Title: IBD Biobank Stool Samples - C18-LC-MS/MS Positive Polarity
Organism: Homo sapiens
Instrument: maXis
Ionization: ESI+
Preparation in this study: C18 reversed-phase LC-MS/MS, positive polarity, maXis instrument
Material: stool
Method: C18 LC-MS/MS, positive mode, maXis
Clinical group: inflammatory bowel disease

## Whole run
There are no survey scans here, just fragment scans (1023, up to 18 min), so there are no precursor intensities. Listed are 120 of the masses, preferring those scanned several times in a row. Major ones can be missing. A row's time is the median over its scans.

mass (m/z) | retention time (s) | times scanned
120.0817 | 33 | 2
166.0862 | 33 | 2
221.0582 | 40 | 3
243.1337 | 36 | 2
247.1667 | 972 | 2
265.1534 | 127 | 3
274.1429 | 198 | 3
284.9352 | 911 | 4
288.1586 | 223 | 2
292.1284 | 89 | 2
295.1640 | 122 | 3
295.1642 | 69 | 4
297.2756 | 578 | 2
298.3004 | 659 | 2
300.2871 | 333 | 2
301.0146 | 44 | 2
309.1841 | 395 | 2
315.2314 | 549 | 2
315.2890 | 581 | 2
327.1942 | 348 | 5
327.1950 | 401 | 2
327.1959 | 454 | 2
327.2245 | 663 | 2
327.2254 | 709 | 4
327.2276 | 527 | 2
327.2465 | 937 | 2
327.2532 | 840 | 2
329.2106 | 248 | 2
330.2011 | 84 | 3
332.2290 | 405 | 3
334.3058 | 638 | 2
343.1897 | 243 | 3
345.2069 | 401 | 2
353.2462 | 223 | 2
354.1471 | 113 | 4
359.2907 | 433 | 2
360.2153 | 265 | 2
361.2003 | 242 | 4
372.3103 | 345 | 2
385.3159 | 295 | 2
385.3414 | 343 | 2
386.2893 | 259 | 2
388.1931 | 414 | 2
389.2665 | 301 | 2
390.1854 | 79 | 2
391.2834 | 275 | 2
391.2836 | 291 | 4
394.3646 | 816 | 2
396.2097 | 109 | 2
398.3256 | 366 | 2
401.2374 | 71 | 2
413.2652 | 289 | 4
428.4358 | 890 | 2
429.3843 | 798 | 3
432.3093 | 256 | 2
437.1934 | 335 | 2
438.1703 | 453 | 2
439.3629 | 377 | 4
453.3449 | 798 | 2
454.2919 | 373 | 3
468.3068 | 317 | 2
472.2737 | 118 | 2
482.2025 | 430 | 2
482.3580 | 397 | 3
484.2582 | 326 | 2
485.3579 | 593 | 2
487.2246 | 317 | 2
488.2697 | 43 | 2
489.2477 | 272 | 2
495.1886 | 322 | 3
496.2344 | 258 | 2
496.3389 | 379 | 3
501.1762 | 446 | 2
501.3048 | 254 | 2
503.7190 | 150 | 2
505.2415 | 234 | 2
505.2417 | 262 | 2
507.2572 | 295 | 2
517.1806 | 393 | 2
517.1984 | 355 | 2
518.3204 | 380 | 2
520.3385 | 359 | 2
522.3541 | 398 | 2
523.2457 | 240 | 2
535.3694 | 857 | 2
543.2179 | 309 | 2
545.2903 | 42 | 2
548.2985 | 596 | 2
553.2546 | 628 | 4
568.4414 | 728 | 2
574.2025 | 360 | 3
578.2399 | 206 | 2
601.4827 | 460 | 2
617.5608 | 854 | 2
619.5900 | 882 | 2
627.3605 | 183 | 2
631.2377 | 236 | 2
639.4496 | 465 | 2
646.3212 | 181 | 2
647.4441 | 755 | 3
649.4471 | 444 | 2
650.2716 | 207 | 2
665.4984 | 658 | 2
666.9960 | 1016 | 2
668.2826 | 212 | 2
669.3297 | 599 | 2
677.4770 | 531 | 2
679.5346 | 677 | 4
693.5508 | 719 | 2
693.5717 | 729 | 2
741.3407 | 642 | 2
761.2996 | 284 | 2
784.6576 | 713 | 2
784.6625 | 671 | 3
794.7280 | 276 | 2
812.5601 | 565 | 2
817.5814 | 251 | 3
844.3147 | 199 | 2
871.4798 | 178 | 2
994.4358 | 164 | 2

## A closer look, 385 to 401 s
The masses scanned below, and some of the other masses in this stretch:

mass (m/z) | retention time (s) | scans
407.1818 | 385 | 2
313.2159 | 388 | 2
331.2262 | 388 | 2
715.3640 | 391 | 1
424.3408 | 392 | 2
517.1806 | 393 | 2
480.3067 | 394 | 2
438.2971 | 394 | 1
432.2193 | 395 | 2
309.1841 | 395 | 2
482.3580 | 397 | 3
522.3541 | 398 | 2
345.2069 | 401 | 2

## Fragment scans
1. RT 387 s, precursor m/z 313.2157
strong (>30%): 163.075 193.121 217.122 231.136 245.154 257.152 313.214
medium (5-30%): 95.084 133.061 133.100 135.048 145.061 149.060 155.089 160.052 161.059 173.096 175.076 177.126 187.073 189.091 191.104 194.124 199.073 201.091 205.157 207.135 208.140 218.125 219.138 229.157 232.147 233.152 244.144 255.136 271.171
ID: Ion formula C21H29O2+; adduct and structure open.
Chance of each structure for C21H30O3 [M+H-H2O]+:
- 0.31 11-Hydroxy-THC, CCCCCc1cc(O)c2c(c1)OC(C)(C)C1CCC(CO)=CC21
- 0.14 7-Hydroxycannabidiol, C=C(C)C1CCC(CO)=CC1c1c(O)cc(CCCCC)cc1O
- 0.12 Cannabielsoin, C=C(C)C1CCC(C)(O)C2Oc3cc(CCCCC)cc(O)c3C12
- 0.09 6beta-hydroxycannabidiol, C=C(C)C1CC(O)C(C)=CC1c1c(O)cc(CCCCC)cc1O
- 0.06 CCCCCc1cc(O)c2c(c1)OC(C)(CC(O)C=C(C)C)C=C2
- 0.28 none of these
Assigned peaks:
- m/z 95.084 C7H11+
- m/z 133.100 C10H13+
- m/z 160.052 C10H8O2+•
- m/z 161.059 C10H9O2+
- m/z 163.075 C10H11O2+
- m/z 173.096 C12H13O+
- m/z 175.076 C11H11O2+
- m/z 177.126 C12H17O+
- m/z 189.091 C12H13O2+
- m/z 191.104 C12H15O2+
- m/z 193.121 C12H17O2+
- m/z 199.073 C13H11O2+
- m/z 201.091 C13H13O2+
- m/z 205.157 C14H21O+
- m/z 207.135 C13H19O2+
- m/z 217.122 C14H17O2+ loss of C7H12
- m/z 219.138 C14H19O2+ loss of C7H10
- m/z 229.157 C16H21O+ loss of C5H8O
- m/z 231.136 C15H19O2+ loss of C6H10
- m/z 233.152 C15H21O2+ loss of C6H8
- m/z 245.154 C16H21O2+ loss of C5H8
- m/z 255.136 C17H19O2+ loss of C4H10
- m/z 257.152 C17H21O2+ loss of C4H8
- m/z 313.214 precursor

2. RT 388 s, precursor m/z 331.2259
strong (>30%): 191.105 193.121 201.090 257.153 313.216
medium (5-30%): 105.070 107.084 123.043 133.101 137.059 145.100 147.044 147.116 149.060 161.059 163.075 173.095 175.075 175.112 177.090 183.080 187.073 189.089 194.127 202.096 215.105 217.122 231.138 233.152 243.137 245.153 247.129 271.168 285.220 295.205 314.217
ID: Ion formula C21H31O3+; adduct and structure open.
Assigned peaks:
- m/z 105.070 C8H9+
- m/z 107.084 C8H11+
- m/z 123.043 C7H7O2+
- m/z 133.101 C10H13+
- m/z 137.059 C8H9O2+
- m/z 145.100 C11H13+
- m/z 147.044 C9H7O2+
- m/z 147.116 C11H15+
- m/z 149.060 C9H9O2+
- m/z 161.059 C10H9O2+
- m/z 163.075 C10H11O2+
- m/z 173.095 C12H13O+
- m/z 175.075 C11H11O2+
- m/z 175.112 C12H15O+
- m/z 177.090 C11H13O2+
- m/z 187.073 C12H11O2+
- m/z 189.089 C12H13O2+
- m/z 191.105 C12H15O2+
- m/z 193.121 C12H17O2+
- m/z 201.090 C13H13O2+
- m/z 215.105 C14H15O2+
- m/z 217.122 C14H17O2+
- m/z 231.138 C15H19O2+
- m/z 233.152 C15H21O2+ loss of C6H10O
- m/z 243.137 C16H19O2+ loss of C5H12O
- m/z 245.153 C16H21O2+ loss of C5H10O
- m/z 257.153 C17H21O2+ loss of C4H10O
- m/z 271.168 C18H23O2+ loss of C3H8O
- m/z 285.220 C20H29O+ loss of CH2O2
- m/z 295.205 C21H27O+ loss of 2 H2O
- m/z 313.216 C21H29O2+ loss of H2O

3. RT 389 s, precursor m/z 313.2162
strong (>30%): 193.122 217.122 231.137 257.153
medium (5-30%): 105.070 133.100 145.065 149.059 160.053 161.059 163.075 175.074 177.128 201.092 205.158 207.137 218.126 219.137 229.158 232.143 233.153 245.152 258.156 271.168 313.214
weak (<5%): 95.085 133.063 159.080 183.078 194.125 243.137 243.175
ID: Ion formula C21H29O2+; adduct and structure open.
Chance of each structure for C21H30O3 [M+H-H2O]+:
- 0.31 11-Hydroxy-THC, CCCCCc1cc(O)c2c(c1)OC(C)(C)C1CCC(CO)=CC21
- 0.14 7-Hydroxycannabidiol, C=C(C)C1CCC(CO)=CC1c1c(O)cc(CCCCC)cc1O
- 0.12 Cannabielsoin, C=C(C)C1CCC(C)(O)C2Oc3cc(CCCCC)cc(O)c3C12
- 0.09 6beta-hydroxycannabidiol, C=C(C)C1CC(O)C(C)=CC1c1c(O)cc(CCCCC)cc1O
- 0.06 CCCCCc1cc(O)c2c(c1)OC(C)(CC(O)C=C(C)C)C=C2
- 0.28 none of these
Assigned peaks:
- m/z 95.085 C7H11+
- m/z 105.070 C8H9+
- m/z 133.063 C9H9O+
- m/z 133.100 C10H13+
- m/z 145.065 C10H9O+
- m/z 149.059 C9H9O2+
- m/z 159.080 C11H11O+
- m/z 161.059 C10H9O2+
- m/z 163.075 C10H11O2+
- m/z 175.074 C11H11O2+
- m/z 177.128 C12H17O+
- m/z 183.078 C13H11O+
- m/z 193.122 C12H17O2+
- m/z 205.158 C14H21O+
- m/z 207.137 C13H19O2+
- m/z 217.122 C14H17O2+ loss of C7H12
- m/z 219.137 C14H19O2+ loss of C7H10
- m/z 229.158 C16H21O+ loss of C5H8O
- m/z 231.137 C15H19O2+ loss of C6H10
- m/z 233.153 C15H21O2+ loss of C6H8
- m/z 243.137 C16H19O2+ loss of C5H10
- m/z 243.175 C17H23O+ loss of C4H6O
- m/z 245.152 C16H21O2+ loss of C5H8
- m/z 257.153 C17H21O2+ loss of C4H8
- m/z 271.168 C18H23O2+ loss of C3H6
- m/z 313.214 precursor

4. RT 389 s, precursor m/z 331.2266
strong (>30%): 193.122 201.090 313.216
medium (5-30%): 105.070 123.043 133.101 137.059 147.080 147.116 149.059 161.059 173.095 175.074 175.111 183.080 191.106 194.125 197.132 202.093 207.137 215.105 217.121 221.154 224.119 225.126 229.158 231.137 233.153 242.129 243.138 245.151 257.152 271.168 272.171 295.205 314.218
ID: Ion formula C21H31O3+; adduct and structure open.
Assigned peaks:
- m/z 105.070 C8H9+
- m/z 123.043 C7H7O2+
- m/z 133.101 C10H13+
- m/z 137.059 C8H9O2+
- m/z 147.080 C10H11O+
- m/z 147.116 C11H15+
- m/z 149.059 C9H9O2+
- m/z 161.059 C10H9O2+
- m/z 173.095 C12H13O+
- m/z 175.074 C11H11O2+
- m/z 175.111 C12H15O+
- m/z 191.106 C12H15O2+
- m/z 193.122 C12H17O2+
- m/z 197.132 C15H17+
- m/z 201.090 C13H13O2+
- m/z 207.137 C13H19O2+
- m/z 215.105 C14H15O2+
- m/z 217.121 C14H17O2+
- m/z 221.154 C14H21O2+
- m/z 229.158 C16H21O+
- m/z 231.137 C15H19O2+
- m/z 233.153 C15H21O2+ loss of C6H10O
- m/z 243.138 C16H19O2+ loss of C5H12O
- m/z 245.151 C16H21O2+ loss of C5H10O
- m/z 257.152 C17H21O2+ loss of C4H10O
- m/z 271.168 C18H23O2+ loss of C3H8O
- m/z 295.205 C21H27O+ loss of 2 H2O
- m/z 313.216 C21H29O2+ loss of H2O

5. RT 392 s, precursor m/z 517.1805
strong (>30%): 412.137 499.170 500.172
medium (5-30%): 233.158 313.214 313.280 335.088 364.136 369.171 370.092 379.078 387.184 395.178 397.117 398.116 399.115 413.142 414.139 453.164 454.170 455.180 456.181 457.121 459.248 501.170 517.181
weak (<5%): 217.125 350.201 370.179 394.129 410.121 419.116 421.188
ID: Precursor loses H2O to 499.170. Tentative formulas, best first: C26H28ClF2N4O3+ 0.14. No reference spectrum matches.

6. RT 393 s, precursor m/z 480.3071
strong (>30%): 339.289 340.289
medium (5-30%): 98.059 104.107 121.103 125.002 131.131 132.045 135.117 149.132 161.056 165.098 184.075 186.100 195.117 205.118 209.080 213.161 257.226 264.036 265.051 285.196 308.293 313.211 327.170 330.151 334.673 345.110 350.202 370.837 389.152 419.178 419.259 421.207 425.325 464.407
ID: Tentative composition C23H47NO7P+. Likely class: Glycerophospholipids.
Assigned peaks:
- m/z 98.059 C5H8NO+
- m/z 104.107 C5H14NO+
- m/z 135.117 C10H15+
- m/z 149.132 C11H17+
- m/z 184.075 C12H10NO+
- m/z 195.117 C15H15+
- m/z 209.080 C11H13O4+
- m/z 213.161 C16H21+
- m/z 257.226 C19H29+
- m/z 308.293 C20H38NO+
- m/z 313.211 C14H34O5P+
- m/z 339.289 C21H39O3+

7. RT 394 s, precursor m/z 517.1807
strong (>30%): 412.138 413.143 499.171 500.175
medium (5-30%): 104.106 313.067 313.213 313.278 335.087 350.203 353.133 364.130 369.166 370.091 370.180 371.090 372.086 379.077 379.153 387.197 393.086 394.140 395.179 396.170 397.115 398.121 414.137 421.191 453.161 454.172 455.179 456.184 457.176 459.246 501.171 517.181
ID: Precursor loses H2O to 499.171, CH2O2 + H2O to 453.161. Small ions: 104.106 C5H14NO+. Tentative formulas, best first: C26H33N2O5S2+ 0.20. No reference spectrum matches.

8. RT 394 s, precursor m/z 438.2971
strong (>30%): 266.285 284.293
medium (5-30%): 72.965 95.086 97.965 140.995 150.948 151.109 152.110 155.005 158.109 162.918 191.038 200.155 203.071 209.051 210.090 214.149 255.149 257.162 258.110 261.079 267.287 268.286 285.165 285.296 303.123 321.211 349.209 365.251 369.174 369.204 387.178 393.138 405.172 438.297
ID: A weak lead: LPE O-16:1, C21H44NO6P, [M+H]+.
Assigned peaks:
- m/z 95.086 C7H11+
- m/z 140.995 C2H6O5P+
- m/z 258.110 C8H21NO6P+
- m/z 266.285 C18H36N+
- m/z 284.293 C18H38NO+
- m/z 349.209 C17H34O5P+ loss of C4H11NO
- m/z 438.297 precursor

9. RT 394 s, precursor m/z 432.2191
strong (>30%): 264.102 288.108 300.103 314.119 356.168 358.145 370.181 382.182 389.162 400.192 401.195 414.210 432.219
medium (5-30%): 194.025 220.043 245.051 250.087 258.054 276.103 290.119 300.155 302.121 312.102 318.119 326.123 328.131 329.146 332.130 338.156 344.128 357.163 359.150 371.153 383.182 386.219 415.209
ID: Precursor loses CH4O to 400.192. No confident formula. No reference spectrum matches.

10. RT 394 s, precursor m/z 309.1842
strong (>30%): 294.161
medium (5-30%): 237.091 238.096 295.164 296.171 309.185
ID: Tentative composition C21H25O2+.
Assigned peaks:
- m/z 237.091 C16H13O2+ loss of C5H12
- m/z 294.161 C20H22O2+•
- m/z 309.185 precursor

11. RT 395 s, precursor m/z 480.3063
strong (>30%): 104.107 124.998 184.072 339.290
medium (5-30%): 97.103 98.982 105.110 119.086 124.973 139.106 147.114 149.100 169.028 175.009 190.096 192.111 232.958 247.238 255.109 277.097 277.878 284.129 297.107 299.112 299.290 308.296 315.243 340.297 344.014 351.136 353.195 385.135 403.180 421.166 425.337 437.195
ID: Tentative composition C23H47NO7P+. Likely class: Glycerophospholipids.
Assigned peaks:
- m/z 98.982 H4O4P+
- m/z 104.107 C5H14NO+
- m/z 119.086 C9H11+
- m/z 124.998 C2H6O4P+
- m/z 184.072 C5H15NO4P+
- m/z 190.096 C12H14O2+•
- m/z 297.107 C11H22O7P+
- m/z 339.290 C21H39O3+

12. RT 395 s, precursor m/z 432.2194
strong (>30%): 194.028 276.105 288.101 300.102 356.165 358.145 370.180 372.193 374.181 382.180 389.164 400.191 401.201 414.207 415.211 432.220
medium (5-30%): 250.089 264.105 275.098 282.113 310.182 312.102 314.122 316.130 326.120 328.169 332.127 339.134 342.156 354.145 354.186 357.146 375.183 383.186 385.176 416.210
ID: Precursor loses H2O to 414.207, CH4O to 400.191. No confident formula. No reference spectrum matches.

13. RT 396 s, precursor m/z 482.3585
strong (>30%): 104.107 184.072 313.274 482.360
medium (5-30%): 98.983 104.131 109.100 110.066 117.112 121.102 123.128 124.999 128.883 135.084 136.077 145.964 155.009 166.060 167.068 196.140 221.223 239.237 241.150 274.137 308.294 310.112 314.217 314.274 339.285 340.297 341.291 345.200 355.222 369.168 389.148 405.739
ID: A weak lead: PC O-16:0, C24H52NO6P, [M+H]+. A better scan would help confirm this.
Assigned peaks:
- m/z 98.983 H4O4P+
- m/z 104.107 C5H14NO+
- m/z 109.100 C8H13+
- m/z 121.102 C9H13+
- m/z 124.999 C2H6O4P+
- m/z 155.009 C3H8O5P+
- m/z 167.068 C9H11O3+
- m/z 184.072 C5H15NO4P+
- m/z 239.237 C16H31O+
- m/z 339.285 C21H39O3+
- m/z 355.222 C16H36O6P+
- m/z 482.360 precursor

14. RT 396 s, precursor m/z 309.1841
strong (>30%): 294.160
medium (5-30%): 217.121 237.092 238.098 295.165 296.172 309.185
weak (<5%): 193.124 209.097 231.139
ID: Tentative composition C21H25O2+. Another ion of the same compound would help confirm this.
Assigned peaks:
- m/z 217.121 C14H17O2+ loss of C7H8
- m/z 238.098 C16H14O2+•
- m/z 294.160 C20H22O2+•
- m/z 309.185 precursor

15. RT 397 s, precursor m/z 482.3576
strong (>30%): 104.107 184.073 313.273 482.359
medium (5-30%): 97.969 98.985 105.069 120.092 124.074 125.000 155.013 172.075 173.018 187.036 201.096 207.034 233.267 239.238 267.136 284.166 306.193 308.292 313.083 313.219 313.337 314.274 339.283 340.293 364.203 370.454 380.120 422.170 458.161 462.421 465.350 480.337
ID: Tentative composition C24H53NO6P+. A better scan would help confirm this.
Assigned peaks:
- m/z 104.107 C5H14NO+
- m/z 105.069 C8H9+
- m/z 124.074 C7H10NO+
- m/z 125.000 C2H6O4P+
- m/z 184.073 C5H15NO4P+
- m/z 187.036 C4H12O6P+
- m/z 267.136 C11H24O5P+
- m/z 313.273 C19H37O3+
- m/z 482.359 precursor

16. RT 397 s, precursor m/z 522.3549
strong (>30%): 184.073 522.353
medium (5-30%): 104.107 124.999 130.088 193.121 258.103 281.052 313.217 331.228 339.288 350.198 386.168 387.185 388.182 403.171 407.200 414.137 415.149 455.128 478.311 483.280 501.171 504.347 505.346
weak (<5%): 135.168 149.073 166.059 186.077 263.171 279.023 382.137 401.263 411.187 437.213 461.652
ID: LPC 18:1, C26H52NO7P, [M+H]+; lysophosphatidylcholine by its class-specific fragments.
Assigned peaks:
- m/z 104.107 C5H14NO+
- m/z 124.999 C2H6O4P+
- m/z 184.073 C5H15NO4P+
- m/z 193.121 C12H17O2+
- m/z 339.288 C21H39O3+
- m/z 401.263 C18H42O7P+
- m/z 522.353 precursor

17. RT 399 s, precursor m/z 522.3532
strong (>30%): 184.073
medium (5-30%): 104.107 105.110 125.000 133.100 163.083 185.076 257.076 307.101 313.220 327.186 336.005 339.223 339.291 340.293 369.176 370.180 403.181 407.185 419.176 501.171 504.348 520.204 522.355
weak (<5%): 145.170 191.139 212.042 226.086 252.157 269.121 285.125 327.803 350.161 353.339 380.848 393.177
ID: LPC 18:1, C26H52NO7P, [M+H]+; lysophosphatidylcholine by its class-specific fragments.
Assigned peaks:
- m/z 104.107 C5H14NO+
- m/z 125.000 C2H6O4P+
- m/z 133.100 C10H13+
- m/z 252.157 C14H22NO3+
- m/z 257.076 C8H18O7P+
- m/z 339.291 C24H37N+•
- m/z 353.339 C23H45O2+
- m/z 522.355 precursor

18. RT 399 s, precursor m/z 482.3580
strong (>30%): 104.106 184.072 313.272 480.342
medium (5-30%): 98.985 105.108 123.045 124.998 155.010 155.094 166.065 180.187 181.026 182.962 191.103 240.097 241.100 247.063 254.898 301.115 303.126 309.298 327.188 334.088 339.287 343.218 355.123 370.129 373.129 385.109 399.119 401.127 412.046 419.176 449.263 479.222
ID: Likely formula C24H52NO6P ([M+H]+, ion C24H53NO6P+). A better scan would help confirm this.
Assigned peaks:
- m/z 104.106 C5H14NO+
- m/z 123.045 C7H7O2+
- m/z 155.010 C3H8O5P+
- m/z 181.026 C5H10O5P+
- m/z 184.072 C5H15NO4P+
- m/z 240.097 C8H19NO5P+
- m/z 313.272 C19H37O3+
- m/z 339.287 C21H39O3+

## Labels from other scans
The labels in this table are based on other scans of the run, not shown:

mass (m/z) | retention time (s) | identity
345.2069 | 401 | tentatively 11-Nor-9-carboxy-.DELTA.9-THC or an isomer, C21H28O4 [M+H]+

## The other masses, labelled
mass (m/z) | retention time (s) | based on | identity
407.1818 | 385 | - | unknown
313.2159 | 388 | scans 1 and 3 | C21H29O2+
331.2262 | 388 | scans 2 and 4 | C21H31O3+
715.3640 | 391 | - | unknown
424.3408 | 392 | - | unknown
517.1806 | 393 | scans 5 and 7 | unknown
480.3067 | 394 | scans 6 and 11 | tentatively C23H47NO7P+
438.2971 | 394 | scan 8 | tentatively LPE O-16:1, C21H44NO6P [M+H]+
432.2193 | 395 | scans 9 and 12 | unknown
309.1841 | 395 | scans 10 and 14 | tentatively C21H25O2+
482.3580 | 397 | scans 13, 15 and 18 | tentatively PC O-16:0, C24H52NO6P [M+H]+
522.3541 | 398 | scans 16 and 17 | LPC 18:1, C26H52NO7P [M+H]+